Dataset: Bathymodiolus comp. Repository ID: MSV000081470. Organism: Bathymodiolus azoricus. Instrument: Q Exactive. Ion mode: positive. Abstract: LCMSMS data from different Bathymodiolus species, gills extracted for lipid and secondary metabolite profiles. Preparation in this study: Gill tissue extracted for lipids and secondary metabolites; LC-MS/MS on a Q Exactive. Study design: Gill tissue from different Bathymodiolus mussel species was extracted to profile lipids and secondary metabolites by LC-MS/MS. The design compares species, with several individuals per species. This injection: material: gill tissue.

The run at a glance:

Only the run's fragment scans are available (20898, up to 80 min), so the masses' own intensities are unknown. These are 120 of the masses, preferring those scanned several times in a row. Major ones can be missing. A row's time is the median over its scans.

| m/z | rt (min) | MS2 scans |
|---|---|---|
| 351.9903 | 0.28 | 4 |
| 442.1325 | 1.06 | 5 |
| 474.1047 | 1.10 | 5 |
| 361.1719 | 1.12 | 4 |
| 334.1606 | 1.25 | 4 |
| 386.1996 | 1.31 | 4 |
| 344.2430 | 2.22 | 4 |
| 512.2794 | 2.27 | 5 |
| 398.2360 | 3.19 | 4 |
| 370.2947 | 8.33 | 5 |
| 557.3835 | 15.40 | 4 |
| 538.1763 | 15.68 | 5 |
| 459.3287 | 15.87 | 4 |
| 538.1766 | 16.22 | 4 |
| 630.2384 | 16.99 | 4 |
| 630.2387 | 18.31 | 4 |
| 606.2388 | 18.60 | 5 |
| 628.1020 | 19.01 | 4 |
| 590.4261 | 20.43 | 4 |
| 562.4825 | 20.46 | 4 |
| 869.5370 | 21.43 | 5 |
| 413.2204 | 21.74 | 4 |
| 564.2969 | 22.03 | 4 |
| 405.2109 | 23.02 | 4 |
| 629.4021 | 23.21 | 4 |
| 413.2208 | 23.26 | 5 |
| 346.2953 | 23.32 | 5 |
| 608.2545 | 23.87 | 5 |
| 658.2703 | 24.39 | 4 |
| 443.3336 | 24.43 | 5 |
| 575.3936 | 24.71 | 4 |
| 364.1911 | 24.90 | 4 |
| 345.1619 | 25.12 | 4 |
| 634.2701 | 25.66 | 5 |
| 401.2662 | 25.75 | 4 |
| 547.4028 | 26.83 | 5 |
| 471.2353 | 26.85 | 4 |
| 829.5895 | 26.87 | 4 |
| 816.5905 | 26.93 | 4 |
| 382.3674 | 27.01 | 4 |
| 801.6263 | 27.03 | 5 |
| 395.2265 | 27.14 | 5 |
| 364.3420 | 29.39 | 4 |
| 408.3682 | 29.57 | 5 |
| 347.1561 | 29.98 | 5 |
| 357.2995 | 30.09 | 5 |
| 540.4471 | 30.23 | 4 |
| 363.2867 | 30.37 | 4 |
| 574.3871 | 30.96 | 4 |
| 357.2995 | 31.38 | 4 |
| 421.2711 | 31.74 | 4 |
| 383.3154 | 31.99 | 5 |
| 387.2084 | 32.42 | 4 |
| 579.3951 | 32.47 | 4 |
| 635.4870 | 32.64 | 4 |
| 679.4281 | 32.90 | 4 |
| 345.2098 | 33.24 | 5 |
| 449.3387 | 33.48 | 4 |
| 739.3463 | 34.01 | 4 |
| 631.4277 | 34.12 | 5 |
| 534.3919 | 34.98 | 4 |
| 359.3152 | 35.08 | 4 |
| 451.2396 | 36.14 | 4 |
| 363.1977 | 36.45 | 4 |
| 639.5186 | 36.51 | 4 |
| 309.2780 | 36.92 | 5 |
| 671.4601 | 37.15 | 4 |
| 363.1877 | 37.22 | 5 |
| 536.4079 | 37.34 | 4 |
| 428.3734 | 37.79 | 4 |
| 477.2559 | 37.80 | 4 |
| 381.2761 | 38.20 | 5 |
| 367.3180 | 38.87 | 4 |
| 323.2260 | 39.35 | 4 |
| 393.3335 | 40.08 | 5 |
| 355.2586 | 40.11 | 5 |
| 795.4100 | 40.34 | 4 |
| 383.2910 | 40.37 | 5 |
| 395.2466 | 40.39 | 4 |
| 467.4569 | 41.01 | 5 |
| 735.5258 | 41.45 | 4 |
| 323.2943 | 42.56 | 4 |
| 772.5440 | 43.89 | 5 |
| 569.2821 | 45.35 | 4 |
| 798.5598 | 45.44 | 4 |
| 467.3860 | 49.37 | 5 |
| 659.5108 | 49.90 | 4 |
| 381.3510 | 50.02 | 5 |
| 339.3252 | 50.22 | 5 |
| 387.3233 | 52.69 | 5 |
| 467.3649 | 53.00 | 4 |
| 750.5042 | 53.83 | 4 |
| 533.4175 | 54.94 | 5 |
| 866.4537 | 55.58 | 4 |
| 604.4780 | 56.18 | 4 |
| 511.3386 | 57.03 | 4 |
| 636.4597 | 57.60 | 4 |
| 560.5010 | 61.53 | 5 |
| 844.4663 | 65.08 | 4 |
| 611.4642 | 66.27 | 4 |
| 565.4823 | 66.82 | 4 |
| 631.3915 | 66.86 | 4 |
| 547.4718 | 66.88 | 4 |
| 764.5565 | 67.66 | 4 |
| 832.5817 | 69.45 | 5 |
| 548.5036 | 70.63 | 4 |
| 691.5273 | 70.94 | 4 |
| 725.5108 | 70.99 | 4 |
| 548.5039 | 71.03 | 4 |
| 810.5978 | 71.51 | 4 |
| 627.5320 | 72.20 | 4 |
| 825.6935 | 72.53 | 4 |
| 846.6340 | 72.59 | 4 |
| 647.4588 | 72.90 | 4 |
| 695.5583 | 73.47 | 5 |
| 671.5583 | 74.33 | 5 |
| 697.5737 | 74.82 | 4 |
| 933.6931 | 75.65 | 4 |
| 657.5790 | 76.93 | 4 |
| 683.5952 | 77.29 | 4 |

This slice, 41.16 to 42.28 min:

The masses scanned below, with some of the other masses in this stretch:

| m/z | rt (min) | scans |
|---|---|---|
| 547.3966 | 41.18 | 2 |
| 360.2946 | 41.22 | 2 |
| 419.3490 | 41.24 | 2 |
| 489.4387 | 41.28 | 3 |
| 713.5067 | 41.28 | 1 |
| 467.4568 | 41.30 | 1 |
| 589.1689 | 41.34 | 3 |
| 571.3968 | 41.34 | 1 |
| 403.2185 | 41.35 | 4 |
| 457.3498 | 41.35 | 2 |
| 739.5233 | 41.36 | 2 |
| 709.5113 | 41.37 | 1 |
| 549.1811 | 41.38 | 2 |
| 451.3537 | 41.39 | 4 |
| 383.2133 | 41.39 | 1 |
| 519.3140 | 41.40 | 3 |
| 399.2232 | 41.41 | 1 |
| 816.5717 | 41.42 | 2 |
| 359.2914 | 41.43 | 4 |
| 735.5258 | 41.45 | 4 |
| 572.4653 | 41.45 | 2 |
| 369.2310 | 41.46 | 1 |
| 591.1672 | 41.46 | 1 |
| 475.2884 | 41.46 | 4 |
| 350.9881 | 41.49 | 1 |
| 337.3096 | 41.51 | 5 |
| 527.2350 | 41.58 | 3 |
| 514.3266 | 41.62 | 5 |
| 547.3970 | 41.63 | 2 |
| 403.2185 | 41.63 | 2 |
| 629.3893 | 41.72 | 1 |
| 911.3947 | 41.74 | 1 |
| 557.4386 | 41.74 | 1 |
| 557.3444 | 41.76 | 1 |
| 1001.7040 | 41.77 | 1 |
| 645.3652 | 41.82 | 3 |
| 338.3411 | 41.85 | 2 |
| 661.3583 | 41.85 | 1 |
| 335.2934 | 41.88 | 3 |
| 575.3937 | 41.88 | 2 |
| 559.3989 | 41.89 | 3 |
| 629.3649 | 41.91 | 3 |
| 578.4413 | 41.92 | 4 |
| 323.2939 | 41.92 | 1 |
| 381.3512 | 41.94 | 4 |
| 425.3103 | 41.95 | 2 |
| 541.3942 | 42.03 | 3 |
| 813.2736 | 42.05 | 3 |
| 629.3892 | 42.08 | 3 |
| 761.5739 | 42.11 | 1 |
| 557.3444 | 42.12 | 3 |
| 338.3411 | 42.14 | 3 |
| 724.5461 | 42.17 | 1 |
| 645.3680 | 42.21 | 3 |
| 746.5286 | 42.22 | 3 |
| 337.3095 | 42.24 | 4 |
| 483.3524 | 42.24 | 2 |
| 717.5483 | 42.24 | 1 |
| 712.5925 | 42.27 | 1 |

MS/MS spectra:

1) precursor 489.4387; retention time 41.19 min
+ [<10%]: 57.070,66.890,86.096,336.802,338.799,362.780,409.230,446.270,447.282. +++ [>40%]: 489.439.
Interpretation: Ion formula C29H58N2NaO2+; adduct and structure open. This ion alone may not settle the call.

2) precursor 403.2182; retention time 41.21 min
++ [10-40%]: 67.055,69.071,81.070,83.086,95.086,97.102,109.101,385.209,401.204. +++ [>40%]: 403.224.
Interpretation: Losses from the precursor: H2O to 385.209. Formula candidates: C17H31N4O7+, score 0.60. The first would be C17H30N4O7 as [M+H]+. If C17H31N4O7+: fragment formulas: 385.209 C17H29N4O6+, 109.101 C8H13+, 97.102 C7H13+, 95.086 C7H11+, 83.086 C6H11+, 81.070 C6H9+, 69.071 C5H9+, 67.055 C5H7+.

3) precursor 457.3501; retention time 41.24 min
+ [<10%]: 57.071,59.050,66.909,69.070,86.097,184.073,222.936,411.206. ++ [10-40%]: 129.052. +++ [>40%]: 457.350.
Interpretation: Small ions: 86.097 C5H12N+, 69.070 C5H9+, 59.050 C3H7O+, 57.071 C4H9+.

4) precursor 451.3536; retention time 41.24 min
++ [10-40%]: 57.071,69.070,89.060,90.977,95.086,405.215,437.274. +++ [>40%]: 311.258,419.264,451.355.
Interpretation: Small ions: 95.086 C7H11+, 89.060 C4H9O2+, 69.070 C5H9+, 57.071 C4H9+.

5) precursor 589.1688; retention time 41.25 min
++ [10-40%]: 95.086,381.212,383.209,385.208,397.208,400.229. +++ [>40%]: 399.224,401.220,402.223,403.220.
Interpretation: Small ions: 95.086 C7H11+.

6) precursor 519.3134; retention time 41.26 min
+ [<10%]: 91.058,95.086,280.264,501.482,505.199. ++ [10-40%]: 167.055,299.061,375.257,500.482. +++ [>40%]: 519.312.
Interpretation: Likely siloxane background ion. A better scan would help confirm this.

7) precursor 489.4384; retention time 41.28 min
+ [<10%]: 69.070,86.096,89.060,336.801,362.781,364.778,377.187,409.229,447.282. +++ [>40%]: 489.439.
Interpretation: Ion formula C29H58N2NaO2+; adduct and structure open. This ion alone may not settle the call.

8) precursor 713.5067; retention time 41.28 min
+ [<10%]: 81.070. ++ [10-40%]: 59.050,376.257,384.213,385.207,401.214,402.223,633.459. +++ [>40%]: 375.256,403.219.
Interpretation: Small ions: 81.070 C6H9+, 59.050 C3H7O+.

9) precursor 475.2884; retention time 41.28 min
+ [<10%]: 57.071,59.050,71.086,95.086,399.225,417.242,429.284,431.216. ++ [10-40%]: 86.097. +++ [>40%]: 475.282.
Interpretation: Losses from the precursor: CH2O2 to 429.284. Small ions: 95.086 C7H11+, 86.097 C5H12N+, 71.086 C5H11+, 59.050 C3H7O+, 57.071 C4H9+.

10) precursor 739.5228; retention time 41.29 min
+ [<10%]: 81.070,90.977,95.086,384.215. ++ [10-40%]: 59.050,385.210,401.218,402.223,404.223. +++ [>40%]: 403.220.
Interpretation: Small ions: 95.086 C7H11+, 81.070 C6H9+, 59.050 C3H7O+. Formula candidates: C37H76N2O10P+, score 0.09.

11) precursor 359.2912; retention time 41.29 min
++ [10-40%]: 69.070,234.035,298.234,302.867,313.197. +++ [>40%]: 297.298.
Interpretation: Ion formula C22H40NaO2+; adduct and structure open. This ion alone may not settle the call.

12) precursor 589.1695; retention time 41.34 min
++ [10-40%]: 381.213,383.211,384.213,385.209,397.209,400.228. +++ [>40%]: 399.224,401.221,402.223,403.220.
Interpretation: Not annotated.

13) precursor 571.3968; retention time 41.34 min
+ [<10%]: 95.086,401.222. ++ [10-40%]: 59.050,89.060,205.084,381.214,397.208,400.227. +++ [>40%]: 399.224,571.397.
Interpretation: Small ions: 95.086 C7H11+, 89.060 C4H9O2+, 59.050 C3H7O+.

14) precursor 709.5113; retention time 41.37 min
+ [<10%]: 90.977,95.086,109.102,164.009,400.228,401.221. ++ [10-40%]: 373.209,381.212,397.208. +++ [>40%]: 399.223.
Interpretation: Small ions: 95.086 C7H11+. Formula candidates: C38H69N4O8+, score 0.10.

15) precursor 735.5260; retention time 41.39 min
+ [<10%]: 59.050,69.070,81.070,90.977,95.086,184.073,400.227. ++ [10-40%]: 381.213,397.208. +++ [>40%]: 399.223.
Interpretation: Small ions: 59.050 C3H7O+. Formula candidates: C40H71N4O8+, score 0.10.

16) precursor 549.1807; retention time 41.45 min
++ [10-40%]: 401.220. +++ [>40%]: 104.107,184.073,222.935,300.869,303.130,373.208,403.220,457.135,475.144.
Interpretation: Small ions: 104.107 C5H14NO+.

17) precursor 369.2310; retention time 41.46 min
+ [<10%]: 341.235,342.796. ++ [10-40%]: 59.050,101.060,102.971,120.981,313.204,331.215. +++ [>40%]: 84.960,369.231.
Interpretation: Small ions: 101.060 C5H9O2+, 59.050 C3H7O+.

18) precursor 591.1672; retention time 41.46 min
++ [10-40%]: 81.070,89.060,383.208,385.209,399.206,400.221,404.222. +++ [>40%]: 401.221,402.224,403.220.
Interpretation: Small ions: 89.060 C4H9O2+, 81.070 C6H9+.

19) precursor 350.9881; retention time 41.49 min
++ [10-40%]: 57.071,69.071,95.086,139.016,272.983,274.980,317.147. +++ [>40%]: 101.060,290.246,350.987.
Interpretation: Small ions: 101.060 C5H9O2+, 95.086 C7H11+.

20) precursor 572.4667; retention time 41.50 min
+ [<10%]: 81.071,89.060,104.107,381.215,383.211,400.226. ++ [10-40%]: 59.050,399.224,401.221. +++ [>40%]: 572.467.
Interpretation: Small ions: 104.107 C5H14NO+, 89.060 C4H9O2+, 81.071 C6H9+, 59.050 C3H7O+.

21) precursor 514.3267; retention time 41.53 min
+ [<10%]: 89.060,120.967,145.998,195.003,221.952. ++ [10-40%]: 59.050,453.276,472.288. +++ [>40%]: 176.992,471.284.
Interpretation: Likely the lipid LPE O-20:2 (C25H50NO6P, [M+Na]+).
Peak assignments:
  471.284: C23H45NaO6P+
  453.276: C23H43NaO5P+
  195.003: C3H9NaO6P+
  176.992: C3H7NaO5P+
  145.998: C2H6NNaO3P+
  59.050: C3H7O+

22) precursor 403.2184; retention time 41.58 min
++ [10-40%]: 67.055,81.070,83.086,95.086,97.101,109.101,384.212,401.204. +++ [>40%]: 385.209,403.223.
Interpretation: Losses from the precursor: H2O to 385.209. Formula candidates: C17H31N4O7+, score 0.59. The first would be C17H30N4O7 as [M+H]+. If C17H31N4O7+: fragments: 385.209 C17H29N4O6+, 109.101 C8H13+, 97.101 C7H13+, 95.086 C7H11+, 83.086 C6H11+, 81.070 C6H9+, 67.055 C5H7+.

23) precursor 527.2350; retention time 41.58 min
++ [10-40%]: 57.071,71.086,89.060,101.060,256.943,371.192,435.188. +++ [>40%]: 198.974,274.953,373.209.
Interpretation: Small ions: 101.060 C5H9O2+, 89.060 C4H9O2+, 71.086 C5H11+, 57.071 C4H9+.

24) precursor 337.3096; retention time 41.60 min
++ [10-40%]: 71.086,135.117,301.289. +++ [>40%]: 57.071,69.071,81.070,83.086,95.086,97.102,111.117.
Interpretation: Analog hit: FA 18:2 | [M+H]+ | delta +56.0626 | +C4H8. 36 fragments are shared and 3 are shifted. That gives C22H40O2 ([M+H]+). Most simply C4H8 more (longer chain), position undetermined. The scaffold is a hypothesis.
Peak assignments:
  301.289: C22H37+
  135.117: C10H15+
  111.117: C8H15+
  97.102: C7H13+
  95.086: C7H11+
  83.086: C6H11+
  81.070: C6H9+
  71.086: C5H11+
  69.071: C5H9+
  57.071: C4H9+

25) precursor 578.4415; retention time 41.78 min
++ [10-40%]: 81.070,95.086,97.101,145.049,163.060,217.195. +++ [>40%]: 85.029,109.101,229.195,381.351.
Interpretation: Ion formula C34H60NO6+; adduct and structure open. Class: Steroids and steroid derivatives.
Peak assignments:
  381.351: C28H45+
  229.195: C17H25+
  217.195: C16H25+
  163.060: C6H11O5+
  145.049: C6H9O4+
  109.101: C8H13+
  97.101: C7H13+
  95.086: C7H11+
  85.029: C4H5O2+
  81.070: C6H9+

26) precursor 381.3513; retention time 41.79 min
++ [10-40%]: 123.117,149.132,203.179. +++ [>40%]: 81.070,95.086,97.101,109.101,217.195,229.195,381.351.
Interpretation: Ion formula C28H45+; adduct and structure open. Class: Steroids and steroid derivatives.
Peak assignments:
  381.351: precursor
  229.195: C17H25+
  217.195: C16H25+
  203.179: C15H23+
  149.132: C11H17+
  123.117: C9H15+
  109.101: C8H13+
  97.101: C7H13+
  95.086: C7H11+
  81.070: C6H9+

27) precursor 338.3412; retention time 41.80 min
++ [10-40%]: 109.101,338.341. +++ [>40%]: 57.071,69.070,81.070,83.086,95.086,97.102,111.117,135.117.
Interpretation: FA 22:1 amide, C22H43NO, [M+H]+ (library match). Belongs to fatty acid amide.
Peak assignments:
  338.341: precursor
  135.117: C10H15+
  111.117: C8H15+
  109.101: C8H13+
  97.102: C7H13+
  95.086: C7H11+
  83.086: C6H11+
  81.070: C6H9+
  69.070: C5H9+
  57.071: C4H9+

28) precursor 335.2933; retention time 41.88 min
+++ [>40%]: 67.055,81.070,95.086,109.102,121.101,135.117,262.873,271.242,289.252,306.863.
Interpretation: Ion formula probably C22H39O2+.
Peak assignments:
  289.252: C20H33O+
  271.242: C20H31+
  135.117: C10H15+
  121.101: C9H13+
  109.102: C8H13+
  95.086: C7H11+
  81.070: C6H9+
  67.055: C5H7+

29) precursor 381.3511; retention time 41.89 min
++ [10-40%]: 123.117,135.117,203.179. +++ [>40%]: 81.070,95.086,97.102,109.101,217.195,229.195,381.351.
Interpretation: Ion formula C28H45+; adduct and structure open. Class: Steroids and steroid derivatives.
Peak assignments:
  381.351: precursor
  229.195: C17H25+
  217.195: C16H25+
  203.179: C15H23+
  135.117: C10H15+
  123.117: C9H15+
  109.101: C8H13+
  97.102: C7H13+
  95.086: C7H11+
  81.070: C6H9+

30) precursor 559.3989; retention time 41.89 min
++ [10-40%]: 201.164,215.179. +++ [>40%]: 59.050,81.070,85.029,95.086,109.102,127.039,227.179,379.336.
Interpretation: Ion formula C34H55O6+; adduct and structure open.
Peak assignments:
  379.336: C28H43+
  227.179: C17H23+
  215.179: C16H23+
  201.164: C15H21+
  127.039: C6H7O3+
  109.102: C8H13+
  95.086: C7H11+
  85.029: C4H5O2+
  81.070: C6H9+
  59.050: C3H7O+

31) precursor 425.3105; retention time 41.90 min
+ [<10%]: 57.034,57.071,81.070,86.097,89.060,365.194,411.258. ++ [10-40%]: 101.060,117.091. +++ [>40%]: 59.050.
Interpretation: Formula C21H44O8, ion [M+H]+. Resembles PPG (7) (C(C)(COC(C)COC(C)CO)OCC(C)OCC(C)OCC(C)OCC(C)O) but not peak for peak; possibly an isomer.
Peak assignments:
  117.091: C6H13O2+
  89.060: C4H9O2+
  59.050: C3H7O+
  57.034: C3H5O+

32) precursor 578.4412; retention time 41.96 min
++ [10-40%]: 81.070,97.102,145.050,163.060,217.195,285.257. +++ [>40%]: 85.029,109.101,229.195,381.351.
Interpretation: C34H60NO6+; most likely C34H56O6 as [M+NH4]+. No structure assigned. Class: Steroids and steroid derivatives.
Peak assignments:
  381.351: C28H45+
  285.257: C21H33+
  229.195: C17H25+
  163.060: C6H11O5+
  145.050: C6H9O4+
  109.101: C8H13+
  97.102: C7H13+
  85.029: C4H5O2+
  81.070: C6H9+

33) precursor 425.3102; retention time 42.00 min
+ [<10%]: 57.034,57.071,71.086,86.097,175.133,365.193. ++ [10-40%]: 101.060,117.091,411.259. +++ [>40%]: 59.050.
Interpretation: Tentative: PPG (7) (C21H44O8, [M+H]+), CC(COC(C)CO)OCC(C)OCC(C)OCC(C)OCC(C)OCC(C)O, or a close isomer. Class: Organooxygen compounds.
Peak assignments:
  175.133: C9H19O3+
  117.091: C6H13O2+
  59.050: C3H7O+
  57.034: C3H5O+

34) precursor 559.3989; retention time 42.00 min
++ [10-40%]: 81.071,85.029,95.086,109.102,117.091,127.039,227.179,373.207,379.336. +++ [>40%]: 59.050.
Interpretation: Ion formula C34H55O6+; adduct and structure open.
Peak assignments:
  379.336: C28H43+
  227.179: C17H23+
  127.039: C6H7O3+
  117.091: C6H13O2+
  109.102: C8H13+
  95.086: C7H11+
  85.029: C4H5O2+
  81.071: C6H9+
  59.050: C3H7O+

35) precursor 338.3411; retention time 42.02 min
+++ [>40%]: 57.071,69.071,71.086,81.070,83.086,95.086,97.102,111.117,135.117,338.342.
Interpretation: Tentative: FA 22:1 amide (C22H43NO, [M+H]+). Compound class: fatty acid amide.
Peak assignments:
  338.342: precursor
  135.117: C10H15+
  111.117: C8H15+
  97.102: C7H13+
  95.086: C7H11+
  83.086: C6H11+
  81.070: C6H9+
  71.086: C5H11+
  69.071: C5H9+
  57.071: C4H9+

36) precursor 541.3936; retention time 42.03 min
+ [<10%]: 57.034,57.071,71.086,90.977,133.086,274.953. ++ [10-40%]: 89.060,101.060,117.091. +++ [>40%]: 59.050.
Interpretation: [M+H]+ of C27H56O10. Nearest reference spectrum PPG (9), CC(O)COC(C)COC(C)COC(C)COC(C)COC(C)COC(C)COC(C)COC(C)CO; the fit is partial, so an isomer is as likely.
Peak assignments:
  117.091: C6H13O2+
  59.050: C3H7O+
  57.034: C3H5O+

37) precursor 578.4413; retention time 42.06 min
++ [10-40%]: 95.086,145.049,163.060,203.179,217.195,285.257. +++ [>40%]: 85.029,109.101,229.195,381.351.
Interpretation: C34H60NO6+; most likely C34H56O6 as [M+NH4]+. No structure assigned. Class: Steroids and steroid derivatives.
Peak assignments:
  381.351: C28H45+
  229.195: C17H25+
  217.195: C16H25+
  203.179: C15H23+
  163.060: C6H11O5+
  145.049: C6H9O4+
  109.101: C8H13+
  95.086: C7H11+
  85.029: C4H5O2+

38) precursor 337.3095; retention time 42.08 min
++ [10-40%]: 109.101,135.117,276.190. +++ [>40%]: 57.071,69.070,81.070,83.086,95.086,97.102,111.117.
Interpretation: C22H41O2+; most likely C22H40O2 as [M+H]+. No structure assigned.
Peak assignments:
  135.117: C10H15+
  111.117: C8H15+
  109.101: C8H13+
  97.102: C7H13+
  95.086: C7H11+
  83.086: C6H11+
  81.070: C6H9+
  69.070: C5H9+
  57.071: C4H9+

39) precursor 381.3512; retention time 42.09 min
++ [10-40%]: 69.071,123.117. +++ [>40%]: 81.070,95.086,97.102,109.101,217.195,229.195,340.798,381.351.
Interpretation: Ion formula C28H45+; adduct and structure open.
Peak assignments:
  381.351: precursor
  229.195: C17H25+
  217.195: C16H25+
  123.117: C9H15+
  109.101: C8H13+
  97.102: C7H13+
  95.086: C7H11+
  81.070: C6H9+
  69.071: C5H9+

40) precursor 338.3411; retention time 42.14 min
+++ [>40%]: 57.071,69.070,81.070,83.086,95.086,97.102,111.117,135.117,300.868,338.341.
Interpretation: C22H43NO, [M+H]+: FA 22:1 amide or an isomer (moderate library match). Double-bond position and branching are not determined.
Peak assignments:
  338.341: precursor
  135.117: C10H15+
  111.117: C8H15+
  97.102: C7H13+
  95.086: C7H11+
  83.086: C6H11+
  81.070: C6H9+
  69.070: C5H9+
  57.071: C4H9+

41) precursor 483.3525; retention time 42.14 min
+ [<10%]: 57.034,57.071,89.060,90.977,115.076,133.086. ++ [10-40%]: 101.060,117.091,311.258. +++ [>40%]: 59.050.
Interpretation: Tentative: PPG (8) (C24H50O9, [M+H]+), CC(O)COC(C)COC(C)COC(C)COC(C)COC(C)COC(C)COC(C)CO, or a close isomer. (Organic oxygen compounds / Organooxygen compounds).
Peak assignments:
  117.091: C6H13O2+
  115.076: C6H11O2+
  59.050: C3H7O+
  57.034: C3H5O+

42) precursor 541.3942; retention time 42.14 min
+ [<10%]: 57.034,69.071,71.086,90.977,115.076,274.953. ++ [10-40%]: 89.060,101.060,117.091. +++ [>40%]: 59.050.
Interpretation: C27H56O10, [M+H]+: PPG (9) or an isomer (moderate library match). CC(COC(C)COC(C)COC(C)COC(C)COC(C)COC(C)CO)OCC(C)OCC(C)O. (Organic oxygen compounds / Organooxygen compounds).
Peak assignments:
  117.091: C6H13O2+
  115.076: C6H11O2+
  59.050: C3H7O+
  57.034: C3H5O+

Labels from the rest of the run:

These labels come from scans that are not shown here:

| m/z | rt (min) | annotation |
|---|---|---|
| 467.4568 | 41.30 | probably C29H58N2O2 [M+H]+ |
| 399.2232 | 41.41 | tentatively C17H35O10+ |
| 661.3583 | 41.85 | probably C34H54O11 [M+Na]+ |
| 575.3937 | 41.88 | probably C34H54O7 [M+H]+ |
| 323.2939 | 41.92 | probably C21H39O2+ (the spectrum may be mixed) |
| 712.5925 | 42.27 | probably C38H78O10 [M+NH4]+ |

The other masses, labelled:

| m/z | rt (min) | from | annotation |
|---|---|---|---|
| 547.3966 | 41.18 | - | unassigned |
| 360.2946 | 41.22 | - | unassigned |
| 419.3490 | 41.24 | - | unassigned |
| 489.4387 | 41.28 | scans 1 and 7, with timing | probably [M+Na]+ of the molecule that gives 467.4568 (C29H58N2O2) |
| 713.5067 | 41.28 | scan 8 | unassigned |
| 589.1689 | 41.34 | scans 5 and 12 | unassigned |
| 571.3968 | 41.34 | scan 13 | unassigned |
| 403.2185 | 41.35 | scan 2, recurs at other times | unassigned (perhaps background, or a peak's tail) |
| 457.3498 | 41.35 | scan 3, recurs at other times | unassigned (perhaps background, or a peak's tail) |
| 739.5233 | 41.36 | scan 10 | unassigned |
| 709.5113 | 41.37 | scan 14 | unassigned |
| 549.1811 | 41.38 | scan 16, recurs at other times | unassigned (perhaps background, or a peak's tail) |
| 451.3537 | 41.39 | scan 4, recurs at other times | unassigned (perhaps background, or a peak's tail) |
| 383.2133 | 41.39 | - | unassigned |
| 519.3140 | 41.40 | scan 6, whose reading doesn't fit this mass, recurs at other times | unassigned (perhaps background, or a peak's tail) |
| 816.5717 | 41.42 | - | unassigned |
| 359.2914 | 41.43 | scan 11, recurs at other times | probably C22H40NaO2+ (perhaps background, or a peak's tail) |
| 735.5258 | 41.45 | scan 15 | unassigned |
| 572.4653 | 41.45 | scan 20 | unassigned |
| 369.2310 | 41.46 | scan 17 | unassigned |
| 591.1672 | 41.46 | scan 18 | unassigned |
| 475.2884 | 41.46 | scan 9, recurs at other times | unassigned (perhaps background, or a peak's tail) |
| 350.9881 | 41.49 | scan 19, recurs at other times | unassigned (perhaps background, or a peak's tail) |
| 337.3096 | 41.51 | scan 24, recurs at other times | probably C22H40O2 [M+H]+ (perhaps background, or a peak's tail) |
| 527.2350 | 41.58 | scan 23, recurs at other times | unassigned (perhaps background, or a peak's tail) |
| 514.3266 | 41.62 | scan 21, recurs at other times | likely LPE O-20:2, C25H50NO6P [M+Na]+ (perhaps background, or a peak's tail) |
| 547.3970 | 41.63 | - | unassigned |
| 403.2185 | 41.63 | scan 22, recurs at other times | unassigned (perhaps background, or a peak's tail) |
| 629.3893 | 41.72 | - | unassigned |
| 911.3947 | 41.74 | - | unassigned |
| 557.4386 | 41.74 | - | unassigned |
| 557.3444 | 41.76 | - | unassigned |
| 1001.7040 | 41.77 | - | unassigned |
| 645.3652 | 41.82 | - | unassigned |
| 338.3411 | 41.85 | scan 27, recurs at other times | putatively FA 22:1 amide, C22H43NO [M+H]+, usually a lab contaminant (perhaps background, or a peak's tail) |
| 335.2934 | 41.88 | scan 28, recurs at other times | tentatively C22H39O2+ (perhaps background, or a peak's tail) |
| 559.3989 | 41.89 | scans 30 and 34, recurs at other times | C34H55O6+ (perhaps background, or a peak's tail) |
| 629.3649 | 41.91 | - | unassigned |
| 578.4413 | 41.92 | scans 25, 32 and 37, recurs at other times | probably C34H56O6 [M+NH4]+ (perhaps background, or a peak's tail) |
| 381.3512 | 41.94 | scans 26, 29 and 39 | C28H45+ |
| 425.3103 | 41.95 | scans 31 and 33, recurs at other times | tentatively PPG (7) or an isomer, C21H44O8 [M+H]+, usually a lab contaminant (perhaps background, or a peak's tail) |
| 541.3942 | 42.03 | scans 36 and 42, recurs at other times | tentatively PPG (9) or an isomer, C27H56O10 [M+H]+, usually a lab contaminant (perhaps background, or a peak's tail) |
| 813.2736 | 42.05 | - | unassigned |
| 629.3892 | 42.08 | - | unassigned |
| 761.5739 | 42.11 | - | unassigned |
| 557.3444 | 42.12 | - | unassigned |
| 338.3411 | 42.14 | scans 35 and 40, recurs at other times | tentatively FA 22:1 amide or an isomer, C22H43NO [M+H]+, usually a lab contaminant (perhaps background, or a peak's tail) |
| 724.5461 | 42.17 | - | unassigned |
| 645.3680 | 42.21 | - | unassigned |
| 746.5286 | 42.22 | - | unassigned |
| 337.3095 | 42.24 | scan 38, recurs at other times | probably C22H40O2 [M+H]+ (perhaps background, or a peak's tail) |
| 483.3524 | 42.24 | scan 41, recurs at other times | tentatively PPG (8) or an isomer, C24H50O9 [M+H]+, usually a lab contaminant (perhaps background, or a peak's tail) |
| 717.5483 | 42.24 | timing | probably [M+Na]+ of the molecule that gives 712.5925 (C38H78O10) |

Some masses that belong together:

- At 41.30 min, 2 masses probably come from one molecule, C29H58N2O2: 467.4568 [M+H]+ and 489.4387 [M+Na]+.
- At 42.27 min, 2 masses probably come from one molecule, C38H78O10: 712.5925 [M+NH4]+ and 717.5483 [M+Na]+.